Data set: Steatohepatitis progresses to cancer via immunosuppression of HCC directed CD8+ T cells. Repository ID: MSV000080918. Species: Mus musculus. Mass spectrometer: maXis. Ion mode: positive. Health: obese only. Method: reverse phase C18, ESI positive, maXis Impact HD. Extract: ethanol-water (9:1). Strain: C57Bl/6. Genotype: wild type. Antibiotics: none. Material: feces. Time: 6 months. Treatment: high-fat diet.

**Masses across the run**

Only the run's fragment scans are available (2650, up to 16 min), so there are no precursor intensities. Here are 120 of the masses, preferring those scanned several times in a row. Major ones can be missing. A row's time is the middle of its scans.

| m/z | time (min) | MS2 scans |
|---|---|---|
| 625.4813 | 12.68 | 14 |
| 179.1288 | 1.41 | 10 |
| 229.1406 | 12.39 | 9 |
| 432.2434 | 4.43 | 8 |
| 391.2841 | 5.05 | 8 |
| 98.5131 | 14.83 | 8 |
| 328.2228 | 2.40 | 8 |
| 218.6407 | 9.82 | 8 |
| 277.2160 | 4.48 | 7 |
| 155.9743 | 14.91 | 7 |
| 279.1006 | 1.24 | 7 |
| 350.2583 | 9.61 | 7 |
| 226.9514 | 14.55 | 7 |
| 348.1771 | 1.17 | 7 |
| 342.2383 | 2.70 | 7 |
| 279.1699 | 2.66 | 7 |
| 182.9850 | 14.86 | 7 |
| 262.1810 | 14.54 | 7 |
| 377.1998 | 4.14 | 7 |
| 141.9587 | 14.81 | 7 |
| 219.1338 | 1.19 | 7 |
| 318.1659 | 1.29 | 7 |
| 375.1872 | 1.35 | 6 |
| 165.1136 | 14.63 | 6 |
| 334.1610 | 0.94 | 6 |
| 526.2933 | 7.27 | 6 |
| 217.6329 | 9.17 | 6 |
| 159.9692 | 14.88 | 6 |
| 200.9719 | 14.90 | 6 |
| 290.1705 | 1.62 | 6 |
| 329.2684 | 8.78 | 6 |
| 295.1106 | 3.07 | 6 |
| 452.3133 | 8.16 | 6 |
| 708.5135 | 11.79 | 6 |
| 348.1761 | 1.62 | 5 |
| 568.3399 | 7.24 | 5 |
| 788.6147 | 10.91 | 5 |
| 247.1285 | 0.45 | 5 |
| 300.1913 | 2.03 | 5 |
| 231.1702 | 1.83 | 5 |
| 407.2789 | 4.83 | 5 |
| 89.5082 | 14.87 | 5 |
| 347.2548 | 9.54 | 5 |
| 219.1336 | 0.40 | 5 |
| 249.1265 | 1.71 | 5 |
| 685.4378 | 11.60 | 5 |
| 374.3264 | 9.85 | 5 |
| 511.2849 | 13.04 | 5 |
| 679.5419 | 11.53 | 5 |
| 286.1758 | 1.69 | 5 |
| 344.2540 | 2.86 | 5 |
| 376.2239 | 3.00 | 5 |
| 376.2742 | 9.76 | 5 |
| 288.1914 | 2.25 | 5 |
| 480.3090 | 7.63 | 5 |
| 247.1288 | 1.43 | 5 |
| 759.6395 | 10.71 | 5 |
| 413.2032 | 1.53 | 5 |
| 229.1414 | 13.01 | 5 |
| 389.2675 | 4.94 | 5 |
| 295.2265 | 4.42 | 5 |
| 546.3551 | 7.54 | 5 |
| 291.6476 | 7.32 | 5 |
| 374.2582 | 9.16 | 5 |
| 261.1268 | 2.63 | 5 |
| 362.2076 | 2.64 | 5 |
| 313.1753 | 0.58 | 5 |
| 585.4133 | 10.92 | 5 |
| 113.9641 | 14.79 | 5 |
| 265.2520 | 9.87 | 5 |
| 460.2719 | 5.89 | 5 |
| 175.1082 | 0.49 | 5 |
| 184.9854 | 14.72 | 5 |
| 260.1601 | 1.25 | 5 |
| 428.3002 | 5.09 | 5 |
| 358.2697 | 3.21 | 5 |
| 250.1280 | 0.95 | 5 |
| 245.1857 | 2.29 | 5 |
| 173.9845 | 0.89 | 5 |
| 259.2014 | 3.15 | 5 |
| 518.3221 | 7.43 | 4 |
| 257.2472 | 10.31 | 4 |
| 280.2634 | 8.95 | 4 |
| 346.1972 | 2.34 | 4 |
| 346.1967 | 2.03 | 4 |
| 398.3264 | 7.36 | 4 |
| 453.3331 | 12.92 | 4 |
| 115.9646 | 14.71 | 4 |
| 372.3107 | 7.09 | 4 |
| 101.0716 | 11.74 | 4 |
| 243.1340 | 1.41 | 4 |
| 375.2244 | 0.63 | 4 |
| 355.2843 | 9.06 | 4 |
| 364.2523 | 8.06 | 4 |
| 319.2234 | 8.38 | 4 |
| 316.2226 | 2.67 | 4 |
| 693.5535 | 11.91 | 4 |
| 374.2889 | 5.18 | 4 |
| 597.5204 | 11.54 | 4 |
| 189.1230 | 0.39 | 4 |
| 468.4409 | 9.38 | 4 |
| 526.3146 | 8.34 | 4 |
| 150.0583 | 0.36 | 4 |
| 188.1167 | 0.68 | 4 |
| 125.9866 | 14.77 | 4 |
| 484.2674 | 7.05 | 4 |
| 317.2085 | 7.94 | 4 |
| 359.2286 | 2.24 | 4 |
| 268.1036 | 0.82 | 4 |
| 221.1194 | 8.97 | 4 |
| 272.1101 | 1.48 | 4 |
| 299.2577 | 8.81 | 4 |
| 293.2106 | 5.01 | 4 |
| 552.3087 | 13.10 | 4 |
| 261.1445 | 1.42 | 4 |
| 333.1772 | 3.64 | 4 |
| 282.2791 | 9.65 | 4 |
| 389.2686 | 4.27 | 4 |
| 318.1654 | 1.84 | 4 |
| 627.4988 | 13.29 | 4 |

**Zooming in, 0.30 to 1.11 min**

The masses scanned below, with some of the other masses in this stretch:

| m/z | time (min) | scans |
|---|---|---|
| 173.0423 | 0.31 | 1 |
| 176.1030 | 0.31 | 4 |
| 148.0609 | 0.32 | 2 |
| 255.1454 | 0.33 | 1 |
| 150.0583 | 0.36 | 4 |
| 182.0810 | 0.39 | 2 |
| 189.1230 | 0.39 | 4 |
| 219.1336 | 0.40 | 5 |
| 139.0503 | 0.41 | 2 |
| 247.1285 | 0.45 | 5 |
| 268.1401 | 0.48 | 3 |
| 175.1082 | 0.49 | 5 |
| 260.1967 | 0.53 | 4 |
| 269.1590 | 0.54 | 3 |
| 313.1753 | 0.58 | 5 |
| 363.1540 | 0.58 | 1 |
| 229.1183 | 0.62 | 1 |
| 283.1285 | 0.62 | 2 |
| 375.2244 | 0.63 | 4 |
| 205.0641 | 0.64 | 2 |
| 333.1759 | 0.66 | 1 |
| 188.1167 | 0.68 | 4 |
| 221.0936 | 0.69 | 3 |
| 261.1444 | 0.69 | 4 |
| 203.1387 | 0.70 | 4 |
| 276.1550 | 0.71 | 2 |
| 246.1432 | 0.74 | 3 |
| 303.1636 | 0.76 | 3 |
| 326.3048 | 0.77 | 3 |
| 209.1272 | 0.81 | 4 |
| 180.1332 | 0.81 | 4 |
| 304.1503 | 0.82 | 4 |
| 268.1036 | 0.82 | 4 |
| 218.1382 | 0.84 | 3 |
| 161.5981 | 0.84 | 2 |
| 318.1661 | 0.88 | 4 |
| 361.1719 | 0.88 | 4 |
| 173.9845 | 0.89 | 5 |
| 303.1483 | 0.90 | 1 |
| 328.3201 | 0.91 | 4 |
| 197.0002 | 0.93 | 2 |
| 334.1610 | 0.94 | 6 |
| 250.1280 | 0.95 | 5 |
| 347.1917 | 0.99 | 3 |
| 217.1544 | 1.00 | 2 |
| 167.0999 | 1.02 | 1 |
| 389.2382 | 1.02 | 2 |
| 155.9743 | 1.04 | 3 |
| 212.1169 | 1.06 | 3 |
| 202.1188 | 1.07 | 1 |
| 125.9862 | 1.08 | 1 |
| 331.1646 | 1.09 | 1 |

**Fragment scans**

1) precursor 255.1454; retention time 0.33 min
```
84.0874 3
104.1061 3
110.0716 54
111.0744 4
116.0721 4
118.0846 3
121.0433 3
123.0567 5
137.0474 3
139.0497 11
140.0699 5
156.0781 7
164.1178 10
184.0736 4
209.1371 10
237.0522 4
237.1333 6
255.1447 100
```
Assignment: [M+H]+ of C11H18N4O3; a weak lead is histidyl-dl-valine, CC(C)C(NC(=O)C(N)Cc1cnc[nH]1)C(=O)O or something close to it. (p = 0.68). Class: Carboxylic acids and derivatives.
Annotated peaks: 110.0716 = C5H8N3+; 139.0497 = C6H7N2O2+; 140.0699 = C7H10NO2+; 164.1178 = C9H14N3+ (loss of C2H5NO3); 255.1447 = precursor
Possible structures for C11H18N4O3 [M+H]+ (probability): histidyl-dl-valine, CC(C)C(NC(=O)C(N)Cc1cnc[nH]1)C(=O)O: 43%; valylhistidine, CC(C)C(N)C(=O)NC(Cc1cnc[nH]1)C(=O)O: 4%; none of these: 53%

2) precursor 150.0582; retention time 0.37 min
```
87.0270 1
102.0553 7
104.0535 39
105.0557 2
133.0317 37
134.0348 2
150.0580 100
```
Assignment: The ion is C5H12NO2S+. (p = 1.00). Class: Carboxylic acids and derivatives.
Annotated peaks: 102.0553 = C4H8NO2+ (loss of CH4S); 104.0535 = C4H10NS+ (loss of CH2O2); 133.0317 = C5H9O2S+ (loss of NH3); 150.0580 = precursor

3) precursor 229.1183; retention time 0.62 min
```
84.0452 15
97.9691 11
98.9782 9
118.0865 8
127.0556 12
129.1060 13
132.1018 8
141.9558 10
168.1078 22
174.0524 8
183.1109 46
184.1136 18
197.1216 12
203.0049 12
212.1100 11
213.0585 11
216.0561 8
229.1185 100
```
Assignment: Tentative composition C10H17N2O4+. Another ion of the same compound would help confirm this.

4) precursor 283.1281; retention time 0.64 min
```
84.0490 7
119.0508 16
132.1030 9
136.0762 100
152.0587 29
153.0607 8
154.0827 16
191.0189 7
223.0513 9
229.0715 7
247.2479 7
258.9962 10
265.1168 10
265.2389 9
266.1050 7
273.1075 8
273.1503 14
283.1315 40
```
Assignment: Tentative composition C13H19N2O5+. (p = 0.83). Class: Carboxylic acids and derivatives.
Annotated peaks: 132.1030 = C6H14NO2+; 136.0762 = C8H10NO+; 152.0587 = C7H8N2O2+•; 283.1315 = precursor
Possible structures for C13H18N2O5 [M+H]+ (probability): tyrosylthreonine, CC(O)C(NC(=O)C(N)Cc1ccc(O)cc1)C(=O)O: 11%; Thr-Tyr, CC(O)C(N)C(=O)NC(Cc1ccc(O)cc1)C(=O)O: 3%; none of these: 86%

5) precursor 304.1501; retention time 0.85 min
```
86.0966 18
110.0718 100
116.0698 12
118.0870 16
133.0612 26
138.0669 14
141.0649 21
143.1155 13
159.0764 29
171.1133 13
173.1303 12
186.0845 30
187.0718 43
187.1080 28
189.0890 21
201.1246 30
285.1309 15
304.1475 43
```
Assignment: Ion C12H22N3O6+, likely [M+H]+ of C12H21N3O6; structure open. (p = 0.94).
Annotated peaks: 86.0966 = C5H12N+; 110.0718 = C5H8N3+; 116.0698 = C5H10NO2+; 118.0870 = C5H12NO2+; 133.0612 = C4H9N2O3+; 138.0669 = C6H8N3O+; 159.0764 = C6H11N2O3+; 171.1133 = C8H15N2O2+; 187.0718 = C7H11N2O4+; 187.1080 = C8H15N2O3+; 189.0890 = C10H11N3O+•; 201.1246 = C9H17N2O3+; 285.1309 = C12H19N3O5+•; 304.1475 = precursor

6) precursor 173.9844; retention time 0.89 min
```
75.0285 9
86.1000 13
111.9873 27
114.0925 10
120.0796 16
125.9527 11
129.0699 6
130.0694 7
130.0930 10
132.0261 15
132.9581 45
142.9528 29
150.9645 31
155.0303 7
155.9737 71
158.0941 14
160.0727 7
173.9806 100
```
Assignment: Likely inorganic or metal-containing ion. (p = 0.80)

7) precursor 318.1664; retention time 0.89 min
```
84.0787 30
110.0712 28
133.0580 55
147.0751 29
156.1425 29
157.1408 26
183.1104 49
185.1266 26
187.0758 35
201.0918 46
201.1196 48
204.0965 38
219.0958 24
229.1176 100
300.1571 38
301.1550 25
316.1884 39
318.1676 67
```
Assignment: Tentative composition C13H24N3O6+. The call may need more than this one scan.

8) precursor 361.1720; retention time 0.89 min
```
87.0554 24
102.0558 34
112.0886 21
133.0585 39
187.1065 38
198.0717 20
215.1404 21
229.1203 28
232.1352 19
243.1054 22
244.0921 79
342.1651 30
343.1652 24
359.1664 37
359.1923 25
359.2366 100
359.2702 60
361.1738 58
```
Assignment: Tentative composition C14H25N4O7+. A better scan would help confirm this.

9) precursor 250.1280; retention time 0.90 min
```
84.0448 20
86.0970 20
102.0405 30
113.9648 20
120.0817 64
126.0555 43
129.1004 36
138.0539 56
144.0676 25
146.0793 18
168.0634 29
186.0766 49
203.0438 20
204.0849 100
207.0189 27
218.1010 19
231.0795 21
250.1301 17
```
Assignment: The ion is C10H20NO6+. A better scan would help confirm this.

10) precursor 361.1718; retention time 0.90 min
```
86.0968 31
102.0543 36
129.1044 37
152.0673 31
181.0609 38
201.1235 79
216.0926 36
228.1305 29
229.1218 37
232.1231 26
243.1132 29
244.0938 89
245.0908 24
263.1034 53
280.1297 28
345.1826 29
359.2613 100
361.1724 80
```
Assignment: Tentative composition C14H25N4O7+. A better scan would help confirm this. (p = 0.72).
Annotated peaks: 86.0968 = C5H12N+; 102.0543 = C4H8NO2+; 152.0673 = C3H10N3O4+; 181.0609 = C8H9N2O3+; 201.1235 = C9H17N2O3+; 229.1218 = C13H15N3O+•; 244.0938 = C9H14N3O5+; 245.0908 = C10H15NO6+•; 263.1034 = C13H15N2O4+; 280.1297 = C13H18N3O4+; 361.1724 = precursor
Possible structures for C14H24N4O7 [M+H]+ (probability): Leu-Asp-Asn, CC(C)CC(N)C(=O)NC(CC(=O)O)C(=O)NC(CC(N)=O)C(=O)O: 6%; Ile-Asp-Asn, CCC(C)C(N)C(=O)NC(CC(=O)O)C(=O)NC(CC(N)=O)C(=O)O: 4%; Val-Glu-Asn, CC(C)C(N)C(=O)NC(CCC(=O)O)C(=O)NC(CC(N)=O)C(=O)O: 3%; none of these: 87%

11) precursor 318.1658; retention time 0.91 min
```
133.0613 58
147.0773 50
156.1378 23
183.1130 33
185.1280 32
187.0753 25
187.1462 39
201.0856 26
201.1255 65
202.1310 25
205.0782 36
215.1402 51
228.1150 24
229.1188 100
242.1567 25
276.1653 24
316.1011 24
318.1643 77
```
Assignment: Formula candidates: C13H24N3O6+ 0.20.

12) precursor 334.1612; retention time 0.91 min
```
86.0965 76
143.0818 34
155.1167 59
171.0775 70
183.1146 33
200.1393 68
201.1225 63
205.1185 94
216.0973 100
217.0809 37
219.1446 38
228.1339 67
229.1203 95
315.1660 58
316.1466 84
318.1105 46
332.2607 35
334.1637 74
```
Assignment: Formula candidates: C13H24N3O7+ 0.34. Losses from the precursor: C5H7NO3 to 205.1185. By mass alone: 143.0818 C6H11N2O2+, 86.0965 C5H12N+. Commonly read as 86.0965 (leucine or isoleucine immonium), though other structures fit.

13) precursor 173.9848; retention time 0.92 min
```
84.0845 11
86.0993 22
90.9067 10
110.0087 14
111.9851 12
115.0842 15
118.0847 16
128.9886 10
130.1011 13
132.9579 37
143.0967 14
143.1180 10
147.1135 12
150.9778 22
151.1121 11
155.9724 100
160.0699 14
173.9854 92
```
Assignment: Tentative composition C5H4NO4S+. A better scan would help confirm this.

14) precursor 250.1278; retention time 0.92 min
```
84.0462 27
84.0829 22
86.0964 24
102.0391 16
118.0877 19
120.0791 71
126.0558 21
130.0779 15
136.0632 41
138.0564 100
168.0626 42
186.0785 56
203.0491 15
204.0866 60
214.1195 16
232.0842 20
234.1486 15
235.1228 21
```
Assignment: The ion is C10H20NO6+. A better scan would help confirm this.

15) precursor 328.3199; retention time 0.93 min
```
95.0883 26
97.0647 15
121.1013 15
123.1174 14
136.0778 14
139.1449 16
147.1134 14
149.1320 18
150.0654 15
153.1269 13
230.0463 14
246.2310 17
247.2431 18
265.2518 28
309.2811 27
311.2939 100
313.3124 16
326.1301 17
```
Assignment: Tentative composition C20H42NO2+.

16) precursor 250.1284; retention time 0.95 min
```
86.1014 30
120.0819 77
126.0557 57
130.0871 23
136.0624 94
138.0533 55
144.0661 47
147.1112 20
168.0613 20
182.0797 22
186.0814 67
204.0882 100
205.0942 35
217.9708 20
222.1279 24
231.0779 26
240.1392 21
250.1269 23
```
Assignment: The ion is C10H20NO6+. A better scan would help confirm this.

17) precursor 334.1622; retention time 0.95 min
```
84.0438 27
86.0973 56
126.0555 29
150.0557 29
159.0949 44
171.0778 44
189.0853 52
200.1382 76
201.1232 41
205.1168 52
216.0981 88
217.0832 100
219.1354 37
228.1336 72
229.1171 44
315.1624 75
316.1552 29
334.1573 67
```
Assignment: By mass alone: 126.0555 C6H8NO2+, 86.0973 C5H12N+, 84.0438 C4H6NO+. Commonly read as 86.0973 (leucine or isoleucine immonium), 84.0438 (glutamate or glutamine fragment), though other structures fit.

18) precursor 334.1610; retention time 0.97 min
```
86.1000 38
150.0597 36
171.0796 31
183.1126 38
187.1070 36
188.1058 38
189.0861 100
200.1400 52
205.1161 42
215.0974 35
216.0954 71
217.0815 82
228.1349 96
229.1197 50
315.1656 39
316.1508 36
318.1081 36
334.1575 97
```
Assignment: Tentative composition C13H24N3O7+. A better scan would help confirm this.

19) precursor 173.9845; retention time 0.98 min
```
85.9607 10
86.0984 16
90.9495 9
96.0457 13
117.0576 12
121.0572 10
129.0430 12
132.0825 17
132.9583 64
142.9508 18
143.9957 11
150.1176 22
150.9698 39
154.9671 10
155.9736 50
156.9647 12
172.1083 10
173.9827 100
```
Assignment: Losses from the precursor: H2O to 155.9736.

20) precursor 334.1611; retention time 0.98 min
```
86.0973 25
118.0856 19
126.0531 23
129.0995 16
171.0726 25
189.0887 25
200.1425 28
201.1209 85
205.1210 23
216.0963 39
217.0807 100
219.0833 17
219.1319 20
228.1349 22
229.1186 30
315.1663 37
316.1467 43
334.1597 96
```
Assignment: Tentative composition C13H24N3O7+. A better scan would help confirm this.

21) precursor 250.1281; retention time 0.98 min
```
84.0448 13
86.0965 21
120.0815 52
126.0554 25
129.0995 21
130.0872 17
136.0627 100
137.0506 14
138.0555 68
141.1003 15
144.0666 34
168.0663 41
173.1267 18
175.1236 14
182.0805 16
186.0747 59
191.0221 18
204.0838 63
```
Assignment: The ion is C10H20NO6+. A better scan would help confirm this.

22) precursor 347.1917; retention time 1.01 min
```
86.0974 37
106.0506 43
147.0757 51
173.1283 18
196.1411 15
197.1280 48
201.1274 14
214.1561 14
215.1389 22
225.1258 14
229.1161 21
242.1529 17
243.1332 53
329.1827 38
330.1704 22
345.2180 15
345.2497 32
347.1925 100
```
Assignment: Tentative composition C14H27N4O6+. (p = 0.65).
Annotated peaks: 86.0974 = C5H12N+; 106.0506 = C3H8NO3+; 147.0757 = C5H11N2O3+; 173.1283 = C8H17N2O2+; 197.1280 = C10H17N2O2+; 201.1274 = C12H15N3+•; 214.1561 = C10H20N3O2+; 215.1389 = C10H19N2O3+; 243.1332 = C11H19N2O4+; 329.1827 = C14H25N4O5+ (loss of H2O); 347.1925 = precursor
Possible structures for C14H26N4O6 [M+H]+ (probability): Gln-Ile-Ser, CCC(C)C(NC(=O)C(N)CCC(N)=O)C(=O)NC(CO)C(=O)O: 10%; none of these: 90%

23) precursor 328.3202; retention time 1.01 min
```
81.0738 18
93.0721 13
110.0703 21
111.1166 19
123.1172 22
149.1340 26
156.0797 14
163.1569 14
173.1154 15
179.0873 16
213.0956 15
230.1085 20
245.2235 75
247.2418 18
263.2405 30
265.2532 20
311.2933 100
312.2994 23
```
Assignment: The ion is C20H42NO2+. Much of the strong signal is not assigned to this ion.

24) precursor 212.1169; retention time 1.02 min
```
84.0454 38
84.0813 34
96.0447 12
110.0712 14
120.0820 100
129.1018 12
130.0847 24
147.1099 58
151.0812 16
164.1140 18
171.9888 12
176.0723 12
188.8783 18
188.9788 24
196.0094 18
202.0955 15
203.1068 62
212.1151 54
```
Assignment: Losses from the precursor: CH4S to 164.1140. By mass alone: 110.0712 C5H8N3+, 84.0813 C5H10N+. Commonly read as 84.0813 (lysine or pipecolate immonium), though other structures fit.

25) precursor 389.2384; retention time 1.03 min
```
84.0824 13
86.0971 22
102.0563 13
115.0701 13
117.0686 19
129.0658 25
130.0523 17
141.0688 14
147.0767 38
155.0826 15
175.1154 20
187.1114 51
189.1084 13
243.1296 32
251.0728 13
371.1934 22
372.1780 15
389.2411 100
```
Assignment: By mass alone: 147.0767 C5H11N2O3+, 129.0658 C5H9N2O2+, 86.0971 C5H12N+. Commonly read as 86.0971 (leucine or isoleucine immonium), though other structures fit.

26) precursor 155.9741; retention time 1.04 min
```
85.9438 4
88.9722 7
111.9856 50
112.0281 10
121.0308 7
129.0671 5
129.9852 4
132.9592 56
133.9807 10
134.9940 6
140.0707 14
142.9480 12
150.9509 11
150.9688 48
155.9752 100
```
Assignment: Likely inorganic or metal-containing ion. (p = 0.80)

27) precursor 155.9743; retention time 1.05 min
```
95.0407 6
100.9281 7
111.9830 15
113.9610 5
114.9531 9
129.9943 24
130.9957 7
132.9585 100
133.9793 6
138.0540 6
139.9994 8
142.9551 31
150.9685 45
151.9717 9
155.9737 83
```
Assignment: Likely inorganic or metal-containing ion. (p = 0.80)

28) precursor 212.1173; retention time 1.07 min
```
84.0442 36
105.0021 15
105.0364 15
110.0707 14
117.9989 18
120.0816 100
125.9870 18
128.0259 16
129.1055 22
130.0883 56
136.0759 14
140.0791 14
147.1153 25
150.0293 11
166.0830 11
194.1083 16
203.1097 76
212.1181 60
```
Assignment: Losses from the precursor: H2O to 194.1083. By mass alone: 136.0759 C8H10NO+, 120.0816 C8H10N+. Commonly read as 120.0816 (phenylalanine immonium), though other structures fit.

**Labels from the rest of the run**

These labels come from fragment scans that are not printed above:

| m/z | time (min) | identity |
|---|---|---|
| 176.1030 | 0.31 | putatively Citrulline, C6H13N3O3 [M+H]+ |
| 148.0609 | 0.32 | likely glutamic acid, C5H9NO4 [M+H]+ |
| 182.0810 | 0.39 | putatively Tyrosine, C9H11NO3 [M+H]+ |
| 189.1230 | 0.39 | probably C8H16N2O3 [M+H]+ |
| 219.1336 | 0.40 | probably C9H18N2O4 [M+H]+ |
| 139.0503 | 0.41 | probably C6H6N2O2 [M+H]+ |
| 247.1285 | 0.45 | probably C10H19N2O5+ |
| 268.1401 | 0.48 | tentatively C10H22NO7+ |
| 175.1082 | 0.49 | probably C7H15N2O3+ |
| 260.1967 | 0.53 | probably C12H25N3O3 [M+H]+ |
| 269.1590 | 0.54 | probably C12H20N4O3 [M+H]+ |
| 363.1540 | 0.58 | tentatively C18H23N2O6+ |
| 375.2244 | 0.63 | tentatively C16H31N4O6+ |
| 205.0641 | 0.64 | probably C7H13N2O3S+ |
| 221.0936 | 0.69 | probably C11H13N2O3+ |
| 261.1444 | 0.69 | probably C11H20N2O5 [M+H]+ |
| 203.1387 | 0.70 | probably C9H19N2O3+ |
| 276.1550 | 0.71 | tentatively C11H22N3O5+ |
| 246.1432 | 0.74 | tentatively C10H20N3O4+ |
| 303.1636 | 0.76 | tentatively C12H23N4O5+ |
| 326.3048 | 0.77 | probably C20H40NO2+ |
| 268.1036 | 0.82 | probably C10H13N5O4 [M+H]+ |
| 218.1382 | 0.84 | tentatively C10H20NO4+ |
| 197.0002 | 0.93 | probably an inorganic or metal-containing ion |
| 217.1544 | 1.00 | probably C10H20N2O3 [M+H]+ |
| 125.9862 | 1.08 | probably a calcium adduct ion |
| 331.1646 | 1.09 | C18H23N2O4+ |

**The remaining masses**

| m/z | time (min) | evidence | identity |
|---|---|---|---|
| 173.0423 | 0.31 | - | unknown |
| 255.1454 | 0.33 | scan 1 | tentatively histidyl-dl-valine or an isomer, C11H18N4O3 [M+H]+ |
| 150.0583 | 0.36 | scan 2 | C5H12NO2S+ |
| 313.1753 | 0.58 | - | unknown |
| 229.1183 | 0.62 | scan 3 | tentatively C10H17N2O4+ |
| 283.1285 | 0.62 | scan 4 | tentatively C13H19N2O5+ |
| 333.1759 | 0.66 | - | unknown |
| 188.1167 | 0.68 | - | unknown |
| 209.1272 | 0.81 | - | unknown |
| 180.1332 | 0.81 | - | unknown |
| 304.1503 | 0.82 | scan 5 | probably C12H21N3O6 [M+H]+ |
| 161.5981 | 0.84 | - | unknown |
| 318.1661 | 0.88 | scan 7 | tentatively C13H24N3O6+ |
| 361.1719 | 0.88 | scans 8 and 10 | tentatively C14H25N4O7+ |
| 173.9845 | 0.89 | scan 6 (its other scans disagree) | probably an inorganic or metal-containing ion |
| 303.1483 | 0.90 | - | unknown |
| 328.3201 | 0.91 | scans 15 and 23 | tentatively C20H42NO2+ |
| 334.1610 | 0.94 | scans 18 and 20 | tentatively C13H24N3O7+ |
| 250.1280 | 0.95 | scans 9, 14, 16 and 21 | probably C10H20NO6+ |
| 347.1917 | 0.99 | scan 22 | tentatively C14H27N4O6+ |
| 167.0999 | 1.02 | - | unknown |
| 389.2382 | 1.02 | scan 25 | unknown |
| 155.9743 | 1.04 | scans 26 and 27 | probably an inorganic or metal-containing ion |
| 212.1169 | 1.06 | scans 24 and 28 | unknown |
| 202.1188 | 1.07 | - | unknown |